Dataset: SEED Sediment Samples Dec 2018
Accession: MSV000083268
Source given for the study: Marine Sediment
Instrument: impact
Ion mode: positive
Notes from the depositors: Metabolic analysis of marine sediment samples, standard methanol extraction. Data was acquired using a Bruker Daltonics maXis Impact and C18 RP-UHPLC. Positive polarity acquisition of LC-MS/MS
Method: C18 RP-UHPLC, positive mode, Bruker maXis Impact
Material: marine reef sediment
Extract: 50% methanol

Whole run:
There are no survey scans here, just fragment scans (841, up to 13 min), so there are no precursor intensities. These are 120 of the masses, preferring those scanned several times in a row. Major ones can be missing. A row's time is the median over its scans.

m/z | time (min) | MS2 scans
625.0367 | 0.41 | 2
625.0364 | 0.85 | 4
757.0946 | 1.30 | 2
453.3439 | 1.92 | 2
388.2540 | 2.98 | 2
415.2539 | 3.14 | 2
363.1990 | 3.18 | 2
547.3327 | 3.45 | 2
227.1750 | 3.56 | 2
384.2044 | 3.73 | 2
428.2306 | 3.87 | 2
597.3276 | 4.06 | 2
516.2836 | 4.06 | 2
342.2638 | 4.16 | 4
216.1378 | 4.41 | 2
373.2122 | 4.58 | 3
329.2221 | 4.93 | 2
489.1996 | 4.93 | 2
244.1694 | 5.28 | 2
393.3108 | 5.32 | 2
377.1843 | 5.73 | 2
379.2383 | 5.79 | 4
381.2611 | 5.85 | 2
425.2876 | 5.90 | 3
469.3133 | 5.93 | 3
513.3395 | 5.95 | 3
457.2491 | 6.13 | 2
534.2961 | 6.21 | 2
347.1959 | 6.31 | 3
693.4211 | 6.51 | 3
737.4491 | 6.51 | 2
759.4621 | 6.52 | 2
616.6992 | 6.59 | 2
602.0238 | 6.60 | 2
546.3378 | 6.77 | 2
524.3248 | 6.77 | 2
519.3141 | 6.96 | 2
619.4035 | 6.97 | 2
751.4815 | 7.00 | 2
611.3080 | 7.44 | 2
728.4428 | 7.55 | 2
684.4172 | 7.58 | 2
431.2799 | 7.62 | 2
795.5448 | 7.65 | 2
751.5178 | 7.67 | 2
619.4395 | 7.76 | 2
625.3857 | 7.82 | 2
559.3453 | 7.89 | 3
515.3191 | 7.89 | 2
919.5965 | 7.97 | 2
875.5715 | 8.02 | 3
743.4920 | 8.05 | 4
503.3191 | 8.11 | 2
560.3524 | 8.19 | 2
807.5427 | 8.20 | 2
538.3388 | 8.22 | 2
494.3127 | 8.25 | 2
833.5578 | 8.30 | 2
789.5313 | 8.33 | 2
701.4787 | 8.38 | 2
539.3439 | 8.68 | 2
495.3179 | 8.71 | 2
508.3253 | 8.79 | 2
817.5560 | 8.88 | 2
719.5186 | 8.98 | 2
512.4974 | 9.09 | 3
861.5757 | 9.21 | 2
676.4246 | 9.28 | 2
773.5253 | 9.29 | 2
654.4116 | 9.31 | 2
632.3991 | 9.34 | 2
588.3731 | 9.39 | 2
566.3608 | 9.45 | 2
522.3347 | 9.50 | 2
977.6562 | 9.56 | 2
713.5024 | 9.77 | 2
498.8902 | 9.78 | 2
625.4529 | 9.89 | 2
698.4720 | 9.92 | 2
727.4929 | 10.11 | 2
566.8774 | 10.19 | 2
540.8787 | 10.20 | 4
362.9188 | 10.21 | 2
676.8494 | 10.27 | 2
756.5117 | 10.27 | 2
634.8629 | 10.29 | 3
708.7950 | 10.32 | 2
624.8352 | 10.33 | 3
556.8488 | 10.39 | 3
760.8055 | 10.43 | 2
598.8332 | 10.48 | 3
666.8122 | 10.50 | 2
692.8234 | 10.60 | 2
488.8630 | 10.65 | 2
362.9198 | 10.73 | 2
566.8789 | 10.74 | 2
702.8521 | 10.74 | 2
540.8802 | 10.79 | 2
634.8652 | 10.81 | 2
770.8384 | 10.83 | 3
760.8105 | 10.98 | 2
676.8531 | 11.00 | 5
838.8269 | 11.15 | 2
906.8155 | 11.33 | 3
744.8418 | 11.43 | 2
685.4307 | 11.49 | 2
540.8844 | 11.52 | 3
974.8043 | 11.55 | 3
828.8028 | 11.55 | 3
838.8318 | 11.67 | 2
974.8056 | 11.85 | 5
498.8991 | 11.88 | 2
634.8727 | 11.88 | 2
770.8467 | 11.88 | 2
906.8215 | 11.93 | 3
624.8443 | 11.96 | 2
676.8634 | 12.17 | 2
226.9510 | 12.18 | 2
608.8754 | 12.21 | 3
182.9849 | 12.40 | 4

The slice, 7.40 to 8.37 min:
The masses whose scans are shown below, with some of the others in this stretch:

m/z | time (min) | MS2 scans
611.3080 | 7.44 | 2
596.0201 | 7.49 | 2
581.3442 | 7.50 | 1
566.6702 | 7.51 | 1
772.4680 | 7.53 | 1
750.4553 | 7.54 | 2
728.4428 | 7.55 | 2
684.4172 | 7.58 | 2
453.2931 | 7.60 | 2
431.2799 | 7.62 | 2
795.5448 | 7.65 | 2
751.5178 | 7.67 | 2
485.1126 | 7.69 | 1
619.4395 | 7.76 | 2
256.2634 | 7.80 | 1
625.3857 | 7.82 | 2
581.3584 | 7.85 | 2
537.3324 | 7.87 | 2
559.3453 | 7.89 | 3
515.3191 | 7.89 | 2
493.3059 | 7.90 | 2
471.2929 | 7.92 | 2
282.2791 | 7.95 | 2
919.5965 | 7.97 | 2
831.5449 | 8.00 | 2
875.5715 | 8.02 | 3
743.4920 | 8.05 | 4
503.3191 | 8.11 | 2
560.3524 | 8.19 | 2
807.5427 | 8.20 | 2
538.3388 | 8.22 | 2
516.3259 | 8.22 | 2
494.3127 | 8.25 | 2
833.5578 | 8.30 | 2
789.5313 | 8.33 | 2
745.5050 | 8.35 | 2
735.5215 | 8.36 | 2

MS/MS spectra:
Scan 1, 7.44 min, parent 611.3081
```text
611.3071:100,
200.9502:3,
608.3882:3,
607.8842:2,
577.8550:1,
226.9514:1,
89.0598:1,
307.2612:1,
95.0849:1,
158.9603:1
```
By mass alone: 95.0849 C7H11+, 89.0598 C4H9O2+. Often a marker: 89.0598 (polyethylene glycol unit); isomers are possible. No confident formula. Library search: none.

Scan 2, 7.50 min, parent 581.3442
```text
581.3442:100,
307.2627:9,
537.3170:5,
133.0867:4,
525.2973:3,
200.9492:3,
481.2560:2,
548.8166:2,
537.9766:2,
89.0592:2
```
Tentative composition C33H54ClO4S+. A better scan would help confirm this. Estimated probability 0.77.
Assigned peaks: 581.3442 precursor; 537.3170 C31H50ClO3S+ loss of C2H4O; 307.2627 C20H35O2+

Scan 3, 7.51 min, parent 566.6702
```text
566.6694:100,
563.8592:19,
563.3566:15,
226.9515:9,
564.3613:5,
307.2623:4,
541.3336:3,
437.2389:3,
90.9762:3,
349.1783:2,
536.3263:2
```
Likely inorganic or metal-containing ion. A better scan would help confirm this. Estimated probability 0.71.

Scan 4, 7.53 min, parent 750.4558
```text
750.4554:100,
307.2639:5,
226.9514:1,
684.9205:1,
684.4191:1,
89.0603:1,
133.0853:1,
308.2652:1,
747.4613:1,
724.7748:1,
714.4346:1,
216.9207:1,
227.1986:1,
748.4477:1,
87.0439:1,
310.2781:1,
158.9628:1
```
Precursor loses 2 H2O to 714.4346. By mass alone: 87.0439 C4H7O2+. No confident formula. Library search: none.

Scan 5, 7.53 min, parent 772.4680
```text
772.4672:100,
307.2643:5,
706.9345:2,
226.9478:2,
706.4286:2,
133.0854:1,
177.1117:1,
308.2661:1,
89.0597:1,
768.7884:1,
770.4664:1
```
By mass alone: 133.0854 C6H13O3+, 89.0597 C4H9O2+. Often a marker: 133.0854 (polyethylene glycol unit), 89.0597 (polyethylene glycol unit); isomers are possible. No confident formula. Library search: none.

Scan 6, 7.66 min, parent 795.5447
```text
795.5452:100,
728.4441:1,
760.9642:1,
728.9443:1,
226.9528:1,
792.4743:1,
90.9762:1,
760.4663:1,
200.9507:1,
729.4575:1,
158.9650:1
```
Tentative composition C39H80NaO14+. This ion alone may not settle the call.

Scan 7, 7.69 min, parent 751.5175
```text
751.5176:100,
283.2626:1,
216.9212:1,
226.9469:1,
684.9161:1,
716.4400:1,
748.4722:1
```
Tentative composition C37H76NaO13+. This ion alone may not settle the call.

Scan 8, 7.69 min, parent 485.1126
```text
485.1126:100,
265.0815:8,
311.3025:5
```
Ion formula C23H21F3N2NaO3S+; adduct and structure open. This ion alone may not settle the call. Estimated probability 0.90.

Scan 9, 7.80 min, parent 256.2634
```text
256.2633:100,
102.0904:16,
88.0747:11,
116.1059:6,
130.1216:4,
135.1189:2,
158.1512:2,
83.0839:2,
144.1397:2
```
[M+H]+ of C16H33NO; probably Palmitamide, CCCCCCCCCCCCCCCC(N)=O or a near isomer. A better scan would help confirm this. Estimated probability 0.72.
Assigned peaks: 256.2633 precursor; 130.1216 C7H16NO+; 116.1059 C6H14NO+; 102.0904 C5H12NO+; 88.0747 C4H10NO+
Structure candidates for C16H33NO [M+H]+, most likely first: 0.37 Palmitamide, CCCCCCCCCCCCCCCC(N)=O; 0.23 N-octyloctanamide, CCCCCCCCNC(=O)CCCCCCC; 0.08 N-(6-methylheptyl)octanamide, CCCCCCCC(=O)NCCCCCC(C)C; 0.06 6-methyl-N-octylheptanamide, CCCCCCCCNC(=O)CCCCC(C)C; 0.03 N-tetradecylacetamide, CCCCCCCCCCCCCCNC(C)=O; 0.23 none of these

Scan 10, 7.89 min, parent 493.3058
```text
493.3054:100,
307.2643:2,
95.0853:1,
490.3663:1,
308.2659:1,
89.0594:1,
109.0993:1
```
Tentative composition C30H41N2O4+. A better scan would help confirm this.

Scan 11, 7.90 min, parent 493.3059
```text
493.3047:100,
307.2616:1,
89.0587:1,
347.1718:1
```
Tentative composition C30H41N2O4+. A better scan would help confirm this.

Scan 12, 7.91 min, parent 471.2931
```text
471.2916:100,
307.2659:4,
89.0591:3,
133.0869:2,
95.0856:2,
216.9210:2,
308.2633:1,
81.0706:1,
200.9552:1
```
By mass alone: 95.0856 C7H11+, 89.0591 C4H9O2+. Often a marker: 89.0591 (polyethylene glycol unit); isomers are possible. No confident formula. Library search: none.

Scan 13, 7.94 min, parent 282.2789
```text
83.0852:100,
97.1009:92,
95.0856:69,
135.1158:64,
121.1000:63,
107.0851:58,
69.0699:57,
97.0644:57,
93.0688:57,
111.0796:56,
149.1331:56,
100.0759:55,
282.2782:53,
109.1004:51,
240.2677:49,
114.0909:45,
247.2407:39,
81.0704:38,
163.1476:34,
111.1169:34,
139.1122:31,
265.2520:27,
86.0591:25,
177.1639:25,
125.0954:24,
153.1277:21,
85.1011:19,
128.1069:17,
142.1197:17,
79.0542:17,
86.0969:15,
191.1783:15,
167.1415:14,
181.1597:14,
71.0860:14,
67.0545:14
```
A weak lead: FA 18:1 amide, C18H35NO, [M+H]+. Estimated probability 0.51.
Assigned peaks: 282.2782 precursor; 265.2520 C18H33O+ loss of NH3; 240.2677 C16H34N+ loss of C2H2O; 153.1277 C10H17O+; 149.1331 C11H17+; 139.1122 C9H15O+; 135.1158 C10H15+; 128.1069 C7H14NO+; 125.0954 C8H13O+; 114.0909 C6H12NO+; 111.1169 C8H15+; 111.0796 C7H11O+; 109.1004 C8H13+; 107.0851 C8H11+; 100.0759 C5H10NO+; 97.1009 C7H13+; 97.0644 C6H9O+; 95.0856 C7H11+; 93.0688 C7H9+; 86.0969 C5H12N+; 86.0591 C4H8NO+; 85.1011 C6H13+; 83.0852 C6H11+; 81.0704 C6H9+; 79.0542 C6H7+; 71.0860 C5H11+; 69.0699 C5H9+; 67.0545 C5H7+

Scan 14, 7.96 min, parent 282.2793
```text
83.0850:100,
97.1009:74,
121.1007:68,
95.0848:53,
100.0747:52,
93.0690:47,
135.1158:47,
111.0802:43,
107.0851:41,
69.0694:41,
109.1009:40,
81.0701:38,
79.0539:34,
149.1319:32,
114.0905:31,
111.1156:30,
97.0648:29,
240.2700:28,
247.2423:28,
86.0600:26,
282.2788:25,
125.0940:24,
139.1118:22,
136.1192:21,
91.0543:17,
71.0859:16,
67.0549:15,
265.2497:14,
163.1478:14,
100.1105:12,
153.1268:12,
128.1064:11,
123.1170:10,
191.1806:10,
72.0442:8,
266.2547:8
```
C18H36NO+; most likely C18H35NO as [M+H]+. No structure assigned. Estimated probability 0.71.
Assigned peaks: 282.2788 precursor; 247.2423 C18H31+ loss of H2O + NH3; 153.1268 C10H17O+; 149.1319 C11H17+; 139.1118 C9H15O+; 135.1158 C10H15+; 128.1064 C7H14NO+; 123.1170 C9H15+; 121.1007 C9H13+; 114.0905 C6H12NO+; 111.0802 C7H11O+; 109.1009 C8H13+; 107.0851 C8H11+; 100.0747 C5H10NO+; 97.1009 C7H13+; 97.0648 C6H9O+; 95.0848 C7H11+; 93.0690 C7H9+; 91.0543 C7H7+; 86.0600 C4H8NO+; 83.0850 C6H11+; 81.0701 C6H9+; 79.0539 C6H7+; 72.0442 C3H6NO+; 71.0859 C5H11+; 69.0694 C5H9+; 67.0549 C5H7+

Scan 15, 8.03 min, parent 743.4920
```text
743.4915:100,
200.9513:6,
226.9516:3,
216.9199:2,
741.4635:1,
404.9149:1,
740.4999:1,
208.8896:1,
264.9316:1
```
Ion formula C38H72NaO12+; adduct and structure open. This ion alone may not settle the call.

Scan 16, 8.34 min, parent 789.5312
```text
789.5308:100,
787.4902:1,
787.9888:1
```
Tentative composition C40H78NaO13+. This ion alone may not settle the call.

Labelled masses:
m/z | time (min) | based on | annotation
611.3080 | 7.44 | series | likely a PEG-type polymer or detergent, one of a series with steps of C2H4O
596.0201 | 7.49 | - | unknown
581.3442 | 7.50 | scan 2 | tentatively C33H54ClO4S+
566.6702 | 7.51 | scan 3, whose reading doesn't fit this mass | unknown
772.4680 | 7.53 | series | likely a PEG-type polymer or detergent, one of a series with steps of C2H4O
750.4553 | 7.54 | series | likely a PEG-type polymer or detergent, one of a series with steps of C2H4O
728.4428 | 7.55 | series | likely a PEG-type polymer or detergent, one of a series with steps of C2H4O
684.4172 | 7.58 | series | likely a PEG-type polymer or detergent, one of a series with steps of C2H4O
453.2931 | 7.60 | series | likely a PEG-type polymer or detergent, one of a series with steps of C2H4O
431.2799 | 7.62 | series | likely a PEG-type polymer or detergent, one of a series with steps of C2H4O
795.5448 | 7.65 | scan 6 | tentatively C39H80NaO14+
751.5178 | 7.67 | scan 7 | tentatively C37H76NaO13+
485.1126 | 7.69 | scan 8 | probably C23H21F3N2NaO3S+
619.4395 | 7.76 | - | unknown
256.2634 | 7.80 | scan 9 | likely Palmitamide or an isomer, C16H33NO [M+H]+, usually a lab contaminant
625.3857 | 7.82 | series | likely a PEG-type polymer or detergent, one of a series with steps of C2H4O
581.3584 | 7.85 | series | likely a PEG-type polymer or detergent, one of a series with steps of C2H4O
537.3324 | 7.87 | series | likely a PEG-type polymer or detergent, one of a series with steps of C2H4O
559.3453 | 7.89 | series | likely a PEG-type polymer or detergent, one of a series with steps of C2H4O
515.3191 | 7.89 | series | likely a PEG-type polymer or detergent, one of a series with steps of C2H4O
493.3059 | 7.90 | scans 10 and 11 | tentatively C30H41N2O4+
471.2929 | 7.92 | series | likely a PEG-type polymer or detergent, one of a series with steps of C2H4O
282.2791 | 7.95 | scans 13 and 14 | tentatively FA 18:1 amide, C18H35NO [M+H]+, usually a lab contaminant
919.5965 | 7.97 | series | likely a PEG-type polymer or detergent, one of a series with steps of C2H4O
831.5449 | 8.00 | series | likely a PEG-type polymer or detergent, one of a series with steps of C2H4O
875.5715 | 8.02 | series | likely a PEG-type polymer or detergent, one of a series with steps of C2H4O
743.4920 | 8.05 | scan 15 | probably C38H72NaO12+, in a PEG-type series, so probably a contaminant
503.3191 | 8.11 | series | likely a PEG-type polymer or detergent, one of a series with steps of C2H4O
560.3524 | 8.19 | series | likely a PEG-type polymer or detergent, one of a series with steps of C2H4O
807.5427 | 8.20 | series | likely a PEG-type polymer or detergent, one of a series with steps of C2H4O
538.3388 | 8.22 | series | likely a PEG-type polymer or detergent, one of a series with steps of C2H4O
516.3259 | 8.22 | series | likely a PEG-type polymer or detergent, one of a series with steps of C2H4O
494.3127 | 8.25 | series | likely a PEG-type polymer or detergent, one of a series with steps of C2H4O
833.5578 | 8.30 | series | likely a PEG-type polymer or detergent, one of a series with steps of C2H4O
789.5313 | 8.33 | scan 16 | tentatively C40H78NaO13+, in a PEG-type series, so probably a contaminant
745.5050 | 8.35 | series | likely a PEG-type polymer or detergent, one of a series with steps of C2H4O
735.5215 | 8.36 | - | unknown